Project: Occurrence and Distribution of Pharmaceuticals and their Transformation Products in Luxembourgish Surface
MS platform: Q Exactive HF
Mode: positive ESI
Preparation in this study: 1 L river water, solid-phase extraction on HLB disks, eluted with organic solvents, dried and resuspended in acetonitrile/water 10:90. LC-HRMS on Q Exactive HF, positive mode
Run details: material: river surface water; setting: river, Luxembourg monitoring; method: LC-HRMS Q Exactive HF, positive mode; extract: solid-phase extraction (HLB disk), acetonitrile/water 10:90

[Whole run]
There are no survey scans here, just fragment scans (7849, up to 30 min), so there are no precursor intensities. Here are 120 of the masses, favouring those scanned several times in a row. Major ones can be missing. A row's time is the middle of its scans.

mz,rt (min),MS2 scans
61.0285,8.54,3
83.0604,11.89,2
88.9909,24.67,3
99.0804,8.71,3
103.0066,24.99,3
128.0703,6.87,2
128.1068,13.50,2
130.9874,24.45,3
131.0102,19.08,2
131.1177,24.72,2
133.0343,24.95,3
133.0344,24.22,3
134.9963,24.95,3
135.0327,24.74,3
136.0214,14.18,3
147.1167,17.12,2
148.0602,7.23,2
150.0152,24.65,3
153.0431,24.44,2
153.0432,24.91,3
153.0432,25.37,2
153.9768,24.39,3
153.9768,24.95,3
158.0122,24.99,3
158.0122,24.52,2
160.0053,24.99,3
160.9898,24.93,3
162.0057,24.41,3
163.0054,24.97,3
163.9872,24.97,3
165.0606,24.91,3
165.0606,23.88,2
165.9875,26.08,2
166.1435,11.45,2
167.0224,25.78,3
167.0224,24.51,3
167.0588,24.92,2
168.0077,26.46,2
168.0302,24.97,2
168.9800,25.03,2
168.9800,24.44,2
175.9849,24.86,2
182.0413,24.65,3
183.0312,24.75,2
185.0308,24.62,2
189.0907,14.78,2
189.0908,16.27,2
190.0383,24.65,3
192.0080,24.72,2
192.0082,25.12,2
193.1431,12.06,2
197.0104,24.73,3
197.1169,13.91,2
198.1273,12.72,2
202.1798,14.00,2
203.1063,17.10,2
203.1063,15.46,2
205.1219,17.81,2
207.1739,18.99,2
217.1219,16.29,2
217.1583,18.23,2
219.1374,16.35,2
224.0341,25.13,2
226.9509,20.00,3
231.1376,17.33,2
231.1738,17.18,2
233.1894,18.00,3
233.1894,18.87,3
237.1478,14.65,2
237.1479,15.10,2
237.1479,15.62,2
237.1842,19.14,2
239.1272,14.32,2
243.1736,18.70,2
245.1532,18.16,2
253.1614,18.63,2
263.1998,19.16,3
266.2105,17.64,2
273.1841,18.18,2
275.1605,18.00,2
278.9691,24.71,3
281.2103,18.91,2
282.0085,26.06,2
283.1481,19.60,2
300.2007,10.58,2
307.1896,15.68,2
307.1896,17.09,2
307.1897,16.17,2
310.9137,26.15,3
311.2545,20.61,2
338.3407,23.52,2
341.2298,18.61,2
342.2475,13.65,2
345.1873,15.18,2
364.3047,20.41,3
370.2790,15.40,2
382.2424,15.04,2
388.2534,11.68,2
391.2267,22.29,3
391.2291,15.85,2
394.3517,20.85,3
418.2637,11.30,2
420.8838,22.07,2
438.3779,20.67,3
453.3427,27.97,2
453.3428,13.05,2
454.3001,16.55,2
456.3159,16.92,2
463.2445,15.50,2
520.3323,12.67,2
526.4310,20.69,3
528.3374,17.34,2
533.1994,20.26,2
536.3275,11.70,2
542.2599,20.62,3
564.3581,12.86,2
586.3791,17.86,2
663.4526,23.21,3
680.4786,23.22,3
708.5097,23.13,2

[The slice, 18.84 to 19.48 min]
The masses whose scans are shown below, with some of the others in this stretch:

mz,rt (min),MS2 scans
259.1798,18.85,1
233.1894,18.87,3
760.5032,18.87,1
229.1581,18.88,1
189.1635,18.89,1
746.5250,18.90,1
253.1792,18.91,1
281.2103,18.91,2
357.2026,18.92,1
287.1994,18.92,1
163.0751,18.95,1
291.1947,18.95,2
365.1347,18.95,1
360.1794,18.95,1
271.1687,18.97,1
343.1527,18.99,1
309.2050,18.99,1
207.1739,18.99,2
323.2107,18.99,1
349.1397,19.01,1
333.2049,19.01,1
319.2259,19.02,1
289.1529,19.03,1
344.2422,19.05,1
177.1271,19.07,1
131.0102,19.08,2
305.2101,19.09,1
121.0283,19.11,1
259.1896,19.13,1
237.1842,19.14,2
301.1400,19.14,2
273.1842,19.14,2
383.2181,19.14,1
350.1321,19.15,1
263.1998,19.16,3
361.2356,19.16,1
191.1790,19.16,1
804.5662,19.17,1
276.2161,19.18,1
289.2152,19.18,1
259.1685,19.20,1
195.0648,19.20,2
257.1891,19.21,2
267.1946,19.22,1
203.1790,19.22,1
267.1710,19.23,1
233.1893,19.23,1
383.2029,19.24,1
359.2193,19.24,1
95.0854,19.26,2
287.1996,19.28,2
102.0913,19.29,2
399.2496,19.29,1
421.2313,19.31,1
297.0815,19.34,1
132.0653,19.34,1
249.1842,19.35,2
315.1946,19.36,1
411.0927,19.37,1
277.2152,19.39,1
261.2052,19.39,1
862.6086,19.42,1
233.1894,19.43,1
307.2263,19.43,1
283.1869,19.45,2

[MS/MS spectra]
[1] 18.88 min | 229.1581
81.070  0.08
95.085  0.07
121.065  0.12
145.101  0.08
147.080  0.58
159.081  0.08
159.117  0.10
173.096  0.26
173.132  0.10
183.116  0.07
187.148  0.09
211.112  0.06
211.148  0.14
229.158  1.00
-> Ion formula C16H21O+; adduct and structure open.
Assigned peaks:
- 81.070 C6H9+
- 95.085 C7H11+
- 121.065 C8H9O+
- 145.101 C11H13+ (loss of C5H8O)
- 147.080 C10H11O+ (loss of C6H10)
- 159.081 C11H11O+ (loss of C5H10)
- 159.117 C12H15+ (loss of C4H6O)
- 173.096 C12H13O+ (loss of C4H8)
- 173.132 C13H17+ (loss of C3H4O)
- 183.116 C14H15+ (loss of C2H6O)
- 187.148 C14H19+ (loss of C2H2O)
- 211.148 C16H19+ (loss of H2O)
- 229.158 C16H21O+ (precursor)

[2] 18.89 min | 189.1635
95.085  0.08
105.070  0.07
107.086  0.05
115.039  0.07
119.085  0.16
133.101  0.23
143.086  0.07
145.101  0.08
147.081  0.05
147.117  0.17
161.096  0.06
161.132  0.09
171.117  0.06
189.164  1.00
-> Ion formula C14H21+; adduct and structure open.
Assigned peaks:
- 95.085 C7H11+ (loss of C7H10)
- 105.070 C8H9+ (loss of C6H12)
- 107.086 C8H11+ (loss of C6H10)
- 119.085 C9H11+ (loss of C5H10)
- 133.101 C10H13+ (loss of C4H8)
- 145.101 C11H13+ (loss of C3H8)
- 147.117 C11H15+ (loss of C3H6)
- 161.132 C12H17+ (loss of C2H4)
- 189.164 C14H21+ (precursor)

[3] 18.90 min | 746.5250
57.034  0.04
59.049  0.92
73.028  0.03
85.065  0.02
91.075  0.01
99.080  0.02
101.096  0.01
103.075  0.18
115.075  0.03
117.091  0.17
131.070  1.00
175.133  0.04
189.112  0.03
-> C36H76NO14+; most likely C36H72O14 as [M+NH4]+. No structure assigned. Likely class: Organooxygen compounds.
Assigned peaks:
- 57.034 C3H5O+
- 59.049 C3H7O+
- 103.075 C5H11O2+
- 117.091 C6H13O2+
- 131.070 C6H11O3+
Chance of each structure for C36H72O14 [M+NH4]+:
- CC(O)COC(C)COC(C)COC(C)COC(C)COC(C)COC(C)COC(C)COC(C)COC(C)COC(C)COCCC(=O)O 16%
- none of these 84%

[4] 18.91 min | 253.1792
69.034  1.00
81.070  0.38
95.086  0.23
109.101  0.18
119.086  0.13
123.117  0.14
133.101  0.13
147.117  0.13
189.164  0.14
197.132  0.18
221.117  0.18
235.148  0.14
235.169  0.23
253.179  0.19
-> Ion formula C15H25O3+; adduct and structure open.
Assigned peaks:
- 69.034 C4H5O+
- 81.070 C6H9+
- 95.086 C7H11+
- 109.101 C8H13+
- 119.086 C9H11+
- 123.117 C9H15+
- 133.101 C10H13+
- 147.117 C11H15+
- 189.164 C14H21+ (loss of CH2O2 + H2O)
- 235.169 C15H23O2+ (loss of H2O)
- 253.179 C15H25O3+ (precursor)

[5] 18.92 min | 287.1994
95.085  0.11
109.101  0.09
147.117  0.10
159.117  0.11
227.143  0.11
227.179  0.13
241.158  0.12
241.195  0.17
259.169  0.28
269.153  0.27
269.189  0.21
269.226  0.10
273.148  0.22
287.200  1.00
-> Ion formula C19H27O2+; adduct and structure open.
Assigned peaks:
- 95.085 C7H11+
- 109.101 C8H13+
- 147.117 C11H15+
- 159.117 C12H15+
- 227.143 C16H19O+ (loss of C3H8O)
- 227.179 C17H23+ (loss of C2H4O2)
- 241.158 C17H21O+ (loss of C2H6O)
- 241.195 C18H25+ (loss of CH2O2)
- 259.169 C17H23O2+ (loss of C2H4)
- 269.189 C19H25O+ (loss of H2O)
- 287.200 C19H27O2+ (precursor)

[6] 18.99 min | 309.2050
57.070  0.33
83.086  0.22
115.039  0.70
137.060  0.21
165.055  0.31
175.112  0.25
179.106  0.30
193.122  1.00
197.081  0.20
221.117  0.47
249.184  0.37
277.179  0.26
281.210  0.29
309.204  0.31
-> Ion formula C18H29O4+; adduct and structure open.
Assigned peaks:
- 57.070 C4H9+
- 83.086 C6H11+
- 115.039 C5H7O3+
- 137.060 C8H9O2+
- 165.055 C9H9O3+
- 175.112 C12H15O+
- 179.106 C11H15O2+
- 193.122 C12H17O2+
- 197.081 C10H13O4+
- 221.117 C13H17O3+ (loss of C5H12O)
- 249.184 C16H25O2+ (loss of C2H4O2)
- 277.179 C17H25O3+ (loss of CH4O)
- 281.210 C17H29O3+ (loss of CO)
- 309.204 C18H29O4+ (precursor)

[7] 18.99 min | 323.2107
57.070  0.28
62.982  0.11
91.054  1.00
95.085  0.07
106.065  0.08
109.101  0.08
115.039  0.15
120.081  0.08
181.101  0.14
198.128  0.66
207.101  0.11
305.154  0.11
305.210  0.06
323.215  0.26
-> C21H27N2O+; most likely C21H26N2O as [M+H]+. No structure assigned.
Assigned peaks:
- 57.070 C4H9+
- 91.054 C7H7+
- 95.085 C7H11+
- 106.065 C7H8N+
- 109.101 C8H13+
- 120.081 C8H10N+
- 181.101 C14H13+
- 198.128 C14H16N+
- 323.215 C21H27N2O+ (precursor)
Chance of each structure for C21H26N2O [M+H]+:
- 3-Cyclohexyl-1,1-dibenzylurea, O=C(NC1CCCCC1)N(Cc1ccccc1)Cc1ccccc1 42%
- CCC(=O)N(c1ccccc1)C1CCN(Cc2ccccc2)CC1 4%
- none of these 54%

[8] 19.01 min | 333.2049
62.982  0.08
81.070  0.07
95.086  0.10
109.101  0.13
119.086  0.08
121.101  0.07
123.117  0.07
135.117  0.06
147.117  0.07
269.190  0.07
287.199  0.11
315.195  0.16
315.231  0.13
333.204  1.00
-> Ion formula C20H29O4+; adduct and structure open.
Assigned peaks:
- 81.070 C6H9+
- 95.086 C7H11+
- 109.101 C8H13+
- 119.086 C9H11+
- 121.101 C9H13+
- 123.117 C9H15+
- 135.117 C10H15+
- 147.117 C11H15+
- 269.190 C19H25O+ (loss of CH2O2 + H2O)
- 287.199 C19H27O2+ (loss of CH2O2)
- 315.195 C20H27O3+ (loss of H2O)
- 333.204 C20H29O4+ (precursor)
Chance of each structure for C20H28O4 [M+H]+:
- Gibberellin A12, C=C1CC23CC1CCC2C1(C)CCCC(C)(C(=O)O)C1C3C(=O)O 7%
- COC12CCC3(C)C(CCC4C5(C)CCCC43OC5=O)(C1)C(=O)C2 6%
- pinusolidic acid, C=C1CCC2C(C)(C(=O)O)CCCC2(C)C1CCC1=CCOC1=O 4%
- none of these 83%

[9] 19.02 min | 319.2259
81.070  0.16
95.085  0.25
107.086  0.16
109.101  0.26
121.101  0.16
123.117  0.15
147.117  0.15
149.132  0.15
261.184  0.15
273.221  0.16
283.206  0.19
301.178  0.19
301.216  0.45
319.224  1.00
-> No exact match. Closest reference: 12,15-dihydroxy-7-methyl-8-oxabicyclo[11.3.0]hexadeca-2,10-dien-9-one, CC1CCCC=CC2CC(O)CC2C(O)C=CC(=O)O1 ([M+H-H2O]+ 263.1642), shifted by +56.0626 (+C4H8). Ion formula C20H31O3+. Treat the relationship as a lead only.
Assigned peaks:
- 81.070 C6H9+
- 95.085 C7H11+
- 107.086 C8H11+
- 109.101 C8H13+
- 121.101 C9H13+
- 123.117 C9H15+
- 147.117 C11H15+
- 149.132 C11H17+
- 273.221 C19H29O+ (loss of CH2O2)
- 283.206 C20H27O+ (loss of 2 H2O)
- 301.216 C20H29O2+ (loss of H2O)
- 319.224 C20H31O3+ (precursor)

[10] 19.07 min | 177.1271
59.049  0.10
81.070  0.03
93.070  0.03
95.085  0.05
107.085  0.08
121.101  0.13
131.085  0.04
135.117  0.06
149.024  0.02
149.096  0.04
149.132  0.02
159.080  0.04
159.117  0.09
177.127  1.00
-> Ion formula C12H17O+; adduct and structure open.
Assigned peaks:
- 59.049 C3H7O+
- 81.070 C6H9+ (loss of C6H8O)
- 93.070 C7H9+ (loss of C5H8O)
- 95.085 C7H11+ (loss of C5H6O)
- 107.085 C8H11+ (loss of C4H6O)
- 121.101 C9H13+ (loss of C3H4O)
- 131.085 C10H11+ (loss of C2H6O)
- 135.117 C10H15+ (loss of C2H2O)
- 149.096 C10H13O+ (loss of C2H4)
- 149.132 C11H17+ (loss of CO)
- 159.117 C12H15+ (loss of H2O)
- 177.127 C12H17O+ (precursor)

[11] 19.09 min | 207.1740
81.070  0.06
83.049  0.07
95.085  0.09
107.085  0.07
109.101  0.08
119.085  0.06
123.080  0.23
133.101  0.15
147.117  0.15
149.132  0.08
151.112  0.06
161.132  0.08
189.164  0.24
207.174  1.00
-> Ion formula C14H23O+; adduct and structure open.
Assigned peaks:
- 81.070 C6H9+
- 83.049 C5H7O+
- 95.085 C7H11+
- 107.085 C8H11+
- 109.101 C8H13+ (loss of C6H10O)
- 119.085 C9H11+ (loss of C5H12O)
- 123.080 C8H11O+ (loss of C6H12)
- 133.101 C10H13+ (loss of C4H10O)
- 147.117 C11H15+ (loss of C3H8O)
- 149.132 C11H17+ (loss of C3H6O)
- 151.112 C10H15O+ (loss of C4H8)
- 161.132 C12H17+ (loss of C2H6O)
- 189.164 C14H21+ (loss of H2O)
- 207.174 C14H23O+ (precursor)

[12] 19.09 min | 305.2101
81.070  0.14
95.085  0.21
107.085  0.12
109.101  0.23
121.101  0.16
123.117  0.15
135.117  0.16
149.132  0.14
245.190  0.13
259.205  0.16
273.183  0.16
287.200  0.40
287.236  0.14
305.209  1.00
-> Best ion formula, uncertain: C19H29O3+.
Assigned peaks:
- 81.070 C6H9+
- 95.085 C7H11+
- 107.085 C8H11+
- 109.101 C8H13+
- 121.101 C9H13+
- 123.117 C9H15+
- 135.117 C10H15+
- 149.132 C11H17+
- 245.190 C17H25O+ (loss of C2H4O2)
- 259.205 C18H27O+ (loss of CH2O2)
- 273.183 C18H25O2+ (loss of CH4O)
- 287.200 C19H27O2+ (loss of H2O)
- 305.209 C19H29O3+ (precursor)

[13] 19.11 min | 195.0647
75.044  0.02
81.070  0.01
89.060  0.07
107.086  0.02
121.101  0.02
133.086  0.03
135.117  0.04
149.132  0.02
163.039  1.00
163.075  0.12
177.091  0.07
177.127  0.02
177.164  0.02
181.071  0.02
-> C10H11O4+; most likely C10H10O4 as [M+H]+. No structure assigned. Likely class: Benzene and substituted derivatives.
Assigned peaks:
- 163.039 C9H7O3+ (loss of CH4O)

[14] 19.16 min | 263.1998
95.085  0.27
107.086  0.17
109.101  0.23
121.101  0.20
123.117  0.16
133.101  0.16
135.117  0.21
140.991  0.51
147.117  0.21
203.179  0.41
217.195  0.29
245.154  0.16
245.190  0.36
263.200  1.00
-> Ion formula C17H27O2+; adduct and structure open.
Assigned peaks:
- 95.085 C7H11+
- 107.086 C8H11+
- 109.101 C8H13+
- 121.101 C9H13+
- 123.117 C9H15+
- 133.101 C10H13+
- 135.117 C10H15+
- 147.117 C11H15+
- 203.179 C15H23+ (loss of C2H4O2)
- 217.195 C16H25+ (loss of CH2O2)
- 245.190 C17H25O+ (loss of H2O)
- 263.200 C17H27O2+ (precursor)

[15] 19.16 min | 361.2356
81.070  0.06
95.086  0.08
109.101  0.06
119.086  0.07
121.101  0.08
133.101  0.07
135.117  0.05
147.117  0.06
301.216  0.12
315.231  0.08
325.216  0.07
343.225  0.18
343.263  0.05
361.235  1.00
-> Best ion formula, uncertain: C22H33O4+. Another ion of the same compound would help confirm this.
Assigned peaks:
- 81.070 C6H9+
- 95.086 C7H11+
- 109.101 C8H13+
- 119.086 C9H11+
- 121.101 C9H13+
- 133.101 C10H13+
- 135.117 C10H15+
- 147.117 C11H15+
- 301.216 C20H29O2+ (loss of C2H4O2)
- 315.231 C21H31O2+ (loss of CH2O2)
- 325.216 C22H29O2+ (loss of 2 H2O)
- 343.225 C22H31O3+ (loss of H2O)
- 361.235 C22H33O4+ (precursor)

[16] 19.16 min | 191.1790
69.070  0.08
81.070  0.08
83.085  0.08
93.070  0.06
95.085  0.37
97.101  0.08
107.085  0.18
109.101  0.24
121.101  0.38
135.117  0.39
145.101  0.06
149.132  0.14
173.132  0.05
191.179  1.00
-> Ion formula C14H23+; adduct and structure open.
Assigned peaks:
- 69.070 C5H9+
- 81.070 C6H9+
- 83.085 C6H11+
- 93.070 C7H9+ (loss of C7H14)
- 95.085 C7H11+ (loss of C7H12)
- 97.101 C7H13+ (loss of C7H10)
- 107.085 C8H11+ (loss of C6H12)
- 109.101 C8H13+ (loss of C6H10)
- 121.101 C9H13+ (loss of C5H10)
- 135.117 C10H15+ (loss of C4H8)
- 149.132 C11H17+ (loss of C3H6)
- 191.179 C14H23+ (precursor)

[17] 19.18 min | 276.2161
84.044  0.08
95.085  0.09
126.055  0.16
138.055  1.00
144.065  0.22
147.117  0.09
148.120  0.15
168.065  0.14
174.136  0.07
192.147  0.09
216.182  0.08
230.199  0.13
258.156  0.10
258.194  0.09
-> Best ion formula, uncertain: C14H30NO4+. Another ion of the same compound would help confirm this.

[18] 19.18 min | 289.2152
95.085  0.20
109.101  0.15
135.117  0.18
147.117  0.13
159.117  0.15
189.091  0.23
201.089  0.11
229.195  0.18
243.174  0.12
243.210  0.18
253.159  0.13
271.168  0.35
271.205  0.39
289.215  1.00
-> Ion formula C19H29O2+; adduct and structure open.
Assigned peaks:
- 95.085 C7H11+
- 109.101 C8H13+
- 135.117 C10H15+
- 147.117 C11H15+
- 159.117 C12H15+
- 189.091 C12H13O2+
- 229.195 C17H25+ (loss of C2H4O2)
- 243.174 C17H23O+ (loss of C2H6O)
- 243.210 C18H27+ (loss of CH2O2)
- 271.205 C19H27O+ (loss of H2O)
- 289.215 C19H29O2+ (precursor)

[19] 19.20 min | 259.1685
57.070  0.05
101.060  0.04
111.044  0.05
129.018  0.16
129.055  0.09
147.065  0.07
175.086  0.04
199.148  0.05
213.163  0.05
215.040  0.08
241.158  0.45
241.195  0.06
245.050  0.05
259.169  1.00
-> Ion formula C17H23O2+; adduct and structure open.
Assigned peaks:
- 57.070 C4H9+
- 101.060 C5H9O2+
- 111.044 C6H7O2+
- 199.148 C15H19+ (loss of C2H4O2)
- 213.163 C16H21+ (loss of CH2O2)
- 241.158 C17H21O+ (loss of H2O)
- 259.169 C17H23O2+ (precursor)

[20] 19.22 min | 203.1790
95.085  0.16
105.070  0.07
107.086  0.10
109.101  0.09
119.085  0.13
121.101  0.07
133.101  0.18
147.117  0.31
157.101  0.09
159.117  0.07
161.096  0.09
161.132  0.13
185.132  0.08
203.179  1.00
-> Ion formula C15H23+; adduct and structure open.
Assigned peaks:
- 95.085 C7H11+
- 105.070 C8H9+ (loss of C7H14)
- 107.086 C8H11+ (loss of C7H12)
- 109.101 C8H13+ (loss of C7H10)
- 119.085 C9H11+ (loss of C6H12)
- 121.101 C9H13+ (loss of C6H10)
- 133.101 C10H13+ (loss of C5H10)
- 147.117 C11H15+ (loss of C4H8)
- 159.117 C12H15+ (loss of C3H8)
- 161.132 C12H17+ (loss of C3H6)
- 203.179 C15H23+ (precursor)

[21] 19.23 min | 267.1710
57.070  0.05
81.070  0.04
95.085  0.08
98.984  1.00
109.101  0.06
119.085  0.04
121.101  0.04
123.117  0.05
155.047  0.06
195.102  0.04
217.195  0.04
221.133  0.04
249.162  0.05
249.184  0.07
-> C12H28O4P+; most likely C12H27O4P as [M+H]+. No structure assigned. Likely class: Organic phosphoric acids and derivatives.
Assigned peaks:
- 57.070 C4H9+
- 81.070 C6H9+
- 95.085 C7H11+
- 98.984 H4O4P+
- 109.101 C8H13+
- 123.117 C9H15+
- 155.047 C4H12O4P+
- 249.162 C12H26O3P+ (loss of H2O)
Chance of each structure for C12H27O4P [M+H]+:
- Tributyl phosphate, CCCCOP(=O)(OCCCC)OCCCC 28%
- Triisobutyl phosphate, CC(C)COP(=O)(OCC(C)C)OCC(C)C 3%
- none of these 69%

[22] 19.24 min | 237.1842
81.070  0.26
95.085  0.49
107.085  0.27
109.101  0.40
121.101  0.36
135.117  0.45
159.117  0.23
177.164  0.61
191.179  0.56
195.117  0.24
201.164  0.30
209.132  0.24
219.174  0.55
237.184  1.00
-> Ion formula C15H25O2+; adduct and structure open.
Assigned peaks:
- 81.070 C6H9+
- 95.085 C7H11+
- 107.085 C8H11+
- 109.101 C8H13+
- 121.101 C9H13+
- 135.117 C10H15+
- 159.117 C12H15+
- 177.164 C13H21+ (loss of C2H4O2)
- 191.179 C14H23+ (loss of CH2O2)
- 201.164 C15H21+ (loss of 2 H2O)
- 219.174 C15H23O+ (loss of H2O)
- 237.184 C15H25O2+ (precursor)

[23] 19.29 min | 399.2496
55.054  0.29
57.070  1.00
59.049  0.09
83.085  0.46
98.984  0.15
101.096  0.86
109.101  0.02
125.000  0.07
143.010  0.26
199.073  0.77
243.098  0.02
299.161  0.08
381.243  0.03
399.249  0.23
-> [M+H]+, C18H39O7P, CCCCOCCOP(=O)(OCCOCCCC)OCCOCCCC, Tri(butoxyethyl)phosphate [level 2].
Assigned peaks:
- 55.054 C4H7+
- 57.070 C4H9+
- 59.049 C3H7O+
- 83.085 C6H11+
- 98.984 H4O4P+
- 101.096 C6H13O+
- 125.000 C2H6O4P+
- 143.010 C2H8O5P+
- 199.073 C6H16O5P+
- 243.098 C8H20O6P+
- 299.161 C12H28O6P+
- 399.249 C18H40O7P+ (precursor)

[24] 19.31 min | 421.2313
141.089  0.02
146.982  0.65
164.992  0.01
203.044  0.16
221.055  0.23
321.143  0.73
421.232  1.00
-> Comes out with scan 23, and the two masses fit one molecule, C18H39O7P, as [M+H]+ there and [M+Na]+ here. So this ion is probably C18H39NaO7P+.
Assigned peaks:
- 146.982 C2H5NaO4P+
- 203.044 C6H13NaO4P+
- 221.055 C6H15NaO5P+
- 321.143 C12H27NaO6P+
- 421.232 C18H39NaO7P+ (precursor)
Chance of each structure for C18H39O7P [M+Na]+:
- Tri(butoxyethyl)phosphate, CCCCOCCOP(=O)(OCCOCCCC)OCCOCCCC 17%
- none of these 83%

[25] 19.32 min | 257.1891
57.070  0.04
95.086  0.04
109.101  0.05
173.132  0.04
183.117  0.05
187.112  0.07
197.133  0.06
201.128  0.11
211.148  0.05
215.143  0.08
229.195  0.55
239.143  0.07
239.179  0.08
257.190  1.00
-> Ion formula C18H25O+; adduct and structure open.
Assigned peaks:
- 57.070 C4H9+
- 95.086 C7H11+
- 109.101 C8H13+
- 173.132 C13H17+ (loss of C5H8O)
- 183.117 C14H15+ (loss of C4H10O)
- 187.112 C13H15O+ (loss of C5H10)
- 197.133 C15H17+ (loss of C3H8O)
- 201.128 C14H17O+ (loss of C4H8)
- 211.148 C16H19+ (loss of C2H6O)
- 215.143 C15H19O+ (loss of C3H6)
- 229.195 C17H25+ (loss of CO)
- 239.179 C18H23+ (loss of H2O)
- 257.190 C18H25O+ (precursor)

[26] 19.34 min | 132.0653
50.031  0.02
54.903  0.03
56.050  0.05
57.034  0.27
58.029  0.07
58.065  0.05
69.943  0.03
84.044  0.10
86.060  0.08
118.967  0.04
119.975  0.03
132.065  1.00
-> Ion formula C5H10NO3+; adduct and structure open.
Assigned peaks:
- 56.050 C3H6N+ (loss of C2H4O3)
- 57.034 C3H5O+ (loss of C2H5NO2)
- 58.029 C2H4NO+ (loss of C3H6O2)
- 58.065 C3H8N+ (loss of C2H2O3)
- 84.044 C4H6NO+ (loss of CH4O2)
- 86.060 C4H8NO+ (loss of CH2O2)
- 132.065 C5H10NO3+ (precursor)

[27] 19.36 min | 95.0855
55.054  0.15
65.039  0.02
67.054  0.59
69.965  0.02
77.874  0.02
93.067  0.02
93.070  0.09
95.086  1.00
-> Ion formula C7H11+; adduct and structure open.
Assigned peaks:
- 55.054 C4H7+ (loss of C3H4)
- 67.054 C5H7+ (loss of C2H4)
- 95.086 C7H11+ (precursor)

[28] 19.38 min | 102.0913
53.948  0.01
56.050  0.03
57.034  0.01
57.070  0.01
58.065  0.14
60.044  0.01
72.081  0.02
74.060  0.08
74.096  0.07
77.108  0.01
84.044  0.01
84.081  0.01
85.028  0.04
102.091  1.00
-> Ion formula C5H12NO+; adduct and structure open.
Assigned peaks:
- 56.050 C3H6N+ (loss of C2H6O)
- 57.034 C3H5O+ (loss of C2H7N)
- 57.070 C4H9+ (loss of CH3NO)
- 58.065 C3H8N+ (loss of C2H4O)
- 60.044 C2H6NO+ (loss of C3H6)
- 72.081 C4H10N+ (loss of CH2O)
- 74.060 C3H8NO+ (loss of C2H4)
- 74.096 C4H12N+ (loss of CO)
- 84.081 C5H10N+ (loss of H2O)
- 102.091 C5H12NO+ (precursor)

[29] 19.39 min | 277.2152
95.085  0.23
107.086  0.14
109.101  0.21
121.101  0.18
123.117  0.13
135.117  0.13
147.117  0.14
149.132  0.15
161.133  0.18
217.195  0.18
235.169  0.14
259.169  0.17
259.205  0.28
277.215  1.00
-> Ion formula C18H29O2+; adduct and structure open.
Assigned peaks:
- 95.085 C7H11+
- 107.086 C8H11+
- 109.101 C8H13+
- 121.101 C9H13+
- 123.117 C9H15+
- 135.117 C10H15+
- 147.117 C11H15+
- 149.132 C11H17+
- 161.133 C12H17+
- 217.195 C16H25+ (loss of C2H4O2)
- 235.169 C15H23O2+ (loss of C3H6)
- 259.205 C18H27O+ (loss of H2O)
- 277.215 C18H29O2+ (precursor)

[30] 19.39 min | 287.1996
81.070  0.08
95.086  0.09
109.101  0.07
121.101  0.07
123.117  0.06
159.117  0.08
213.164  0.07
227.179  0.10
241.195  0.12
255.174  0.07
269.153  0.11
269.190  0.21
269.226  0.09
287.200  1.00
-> Ion formula C19H27O2+; adduct and structure open.
Assigned peaks:
- 81.070 C6H9+
- 95.086 C7H11+
- 109.101 C8H13+
- 121.101 C9H13+
- 123.117 C9H15+
- 159.117 C12H15+
- 213.164 C16H21+ (loss of C3H6O2)
- 227.179 C17H23+ (loss of C2H4O2)
- 241.195 C18H25+ (loss of CH2O2)
- 255.174 C18H23O+ (loss of CH4O)
- 269.190 C19H25O+ (loss of H2O)
- 287.200 C19H27O2+ (precursor)

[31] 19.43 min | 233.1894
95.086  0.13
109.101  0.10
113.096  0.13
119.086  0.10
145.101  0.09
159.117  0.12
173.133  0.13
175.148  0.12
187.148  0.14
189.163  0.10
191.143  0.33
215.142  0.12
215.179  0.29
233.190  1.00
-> Ion formula C16H25O+; adduct and structure open.
Assigned peaks:
- 95.086 C7H11+
- 109.101 C8H13+
- 113.096 C7H13O+
- 119.086 C9H11+
- 145.101 C11H13+ (loss of C5H12O)
- 159.117 C12H15+ (loss of C4H10O)
- 173.133 C13H17+ (loss of C3H8O)
- 175.148 C13H19+ (loss of C3H6O)
- 187.148 C14H19+ (loss of C2H6O)
- 189.163 C14H21+ (loss of C2H4O)
- 191.143 C13H19O+ (loss of C3H6)
- 215.179 C16H23+ (loss of H2O)
- 233.190 C16H25O+ (precursor)

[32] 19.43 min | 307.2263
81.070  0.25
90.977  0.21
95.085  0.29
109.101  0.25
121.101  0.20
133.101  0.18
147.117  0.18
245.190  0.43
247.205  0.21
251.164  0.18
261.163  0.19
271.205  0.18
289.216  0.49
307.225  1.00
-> Ion formula C19H31O3+; adduct and structure open.
Assigned peaks:
- 81.070 C6H9+
- 95.085 C7H11+
- 109.101 C8H13+
- 121.101 C9H13+
- 133.101 C10H13+
- 147.117 C11H15+
- 245.190 C17H25O+ (loss of C2H6O2)
- 247.205 C17H27O+ (loss of C2H4O2)
- 251.164 C15H23O3+ (loss of C4H8)
- 271.205 C19H27O+ (loss of 2 H2O)
- 289.216 C19H29O2+ (loss of H2O)
- 307.225 C19H31O3+ (precursor)
Chance of each structure for C19H30O3 [M+H]+:
- Oxandrolone, CC12COC(=O)CC1CCC1C2CCC2(C)C1CCC2(C)O 17%
- CC1CCC2C3CCC4CC(=O)OC(O)C4(C)C3CCC12C 4%
- none of these 79%

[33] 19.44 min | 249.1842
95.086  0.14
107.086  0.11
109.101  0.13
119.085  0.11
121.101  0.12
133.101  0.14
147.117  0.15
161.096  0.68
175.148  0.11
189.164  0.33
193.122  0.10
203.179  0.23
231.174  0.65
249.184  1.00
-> Ion formula C16H25O2+; adduct and structure open.
Assigned peaks:
- 95.086 C7H11+
- 107.086 C8H11+
- 109.101 C8H13+
- 119.085 C9H11+
- 121.101 C9H13+
- 133.101 C10H13+
- 147.117 C11H15+
- 161.096 C11H13O+ (loss of C5H12O)
- 175.148 C13H19+ (loss of C3H6O2)
- 189.164 C14H21+ (loss of C2H4O2)
- 193.122 C12H17O2+ (loss of C4H8)
- 203.179 C15H23+ (loss of CH2O2)
- 231.174 C16H23O+ (loss of H2O)
- 249.184 C16H25O2+ (precursor)

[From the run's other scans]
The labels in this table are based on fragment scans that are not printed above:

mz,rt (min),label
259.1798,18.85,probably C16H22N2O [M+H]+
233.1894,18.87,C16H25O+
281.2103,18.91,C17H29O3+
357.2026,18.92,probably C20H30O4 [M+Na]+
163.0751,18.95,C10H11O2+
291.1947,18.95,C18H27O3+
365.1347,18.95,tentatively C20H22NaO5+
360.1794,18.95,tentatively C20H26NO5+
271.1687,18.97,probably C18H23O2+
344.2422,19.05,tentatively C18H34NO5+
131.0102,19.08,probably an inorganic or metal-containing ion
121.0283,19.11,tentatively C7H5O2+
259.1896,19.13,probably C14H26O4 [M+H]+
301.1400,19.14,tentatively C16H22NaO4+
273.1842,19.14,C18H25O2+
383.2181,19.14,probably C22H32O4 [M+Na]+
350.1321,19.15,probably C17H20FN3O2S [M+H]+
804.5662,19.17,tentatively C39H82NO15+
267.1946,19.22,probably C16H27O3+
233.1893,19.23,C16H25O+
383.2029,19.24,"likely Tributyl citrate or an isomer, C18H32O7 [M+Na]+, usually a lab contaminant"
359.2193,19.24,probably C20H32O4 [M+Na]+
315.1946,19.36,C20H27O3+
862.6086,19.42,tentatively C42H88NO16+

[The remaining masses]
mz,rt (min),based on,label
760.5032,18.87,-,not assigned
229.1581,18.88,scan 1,C16H21O+
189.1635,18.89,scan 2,C14H21+
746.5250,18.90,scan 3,probably C36H72O14 [M+NH4]+
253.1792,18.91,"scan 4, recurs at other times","C15H25O3+ (perhaps background, or a peak's tail)"
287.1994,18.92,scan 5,C19H27O2+
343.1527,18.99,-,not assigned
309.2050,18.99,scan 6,C18H29O4+
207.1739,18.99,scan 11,C14H23O+
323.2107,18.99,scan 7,probably C21H26N2O [M+H]+
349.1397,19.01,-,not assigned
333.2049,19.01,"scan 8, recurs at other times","C20H29O4+ (perhaps background, or a peak's tail)"
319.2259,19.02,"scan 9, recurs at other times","C20H31O3+ (perhaps background, or a peak's tail)"
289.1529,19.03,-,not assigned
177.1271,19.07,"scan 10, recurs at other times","C12H17O+ (perhaps background, or a peak's tail)"
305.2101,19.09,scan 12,tentatively C19H29O3+
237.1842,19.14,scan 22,C15H25O2+
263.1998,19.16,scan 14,C17H27O2+
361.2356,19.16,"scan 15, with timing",probably [M+H]+ of the molecule that gives 383.2181 (C22H32O4)
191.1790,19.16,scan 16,C14H23+
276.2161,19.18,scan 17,tentatively C14H30NO4+
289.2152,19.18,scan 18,C19H29O2+
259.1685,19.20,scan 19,C17H23O2+
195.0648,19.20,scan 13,probably C10H10O4 [M+H]+
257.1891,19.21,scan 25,C18H25O+
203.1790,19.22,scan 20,C15H23+
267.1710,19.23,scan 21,probably C12H27O4P [M+H]+
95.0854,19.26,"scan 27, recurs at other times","C7H11+ (perhaps background, or a peak's tail)"
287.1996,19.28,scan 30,C19H27O2+
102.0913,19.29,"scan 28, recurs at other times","C5H12NO+ (perhaps background, or a peak's tail)"
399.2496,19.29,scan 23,"putatively Tri(butoxyethyl)phosphate, C18H39O7P [M+H]+, usually a lab contaminant"
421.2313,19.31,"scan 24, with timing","probably [M+Na]+ of the molecule that gives 399.2496 (putatively Tri(butoxyethyl)phosphate), usually a lab contaminant"
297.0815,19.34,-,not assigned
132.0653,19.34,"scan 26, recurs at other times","C5H10NO3+ (perhaps background, or a peak's tail)"
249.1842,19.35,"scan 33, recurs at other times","C16H25O2+ (perhaps background, or a peak's tail)"
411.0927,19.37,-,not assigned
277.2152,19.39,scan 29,C18H29O2+
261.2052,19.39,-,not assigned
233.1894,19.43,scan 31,C16H25O+
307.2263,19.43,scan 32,C19H31O3+
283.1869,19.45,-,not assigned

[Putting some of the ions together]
- At 19.14 min, 2 masses probably come from one molecule, C22H32O4: 383.2181 [M+Na]+ and 361.2356 [M+H]+.
- At 19.29 min, 2 masses probably come from one molecule, putatively Tri(butoxyethyl)phosphate (C18H39O7P), usually a lab contaminant: 399.2496 [M+H]+ and 421.2313 [M+Na]+.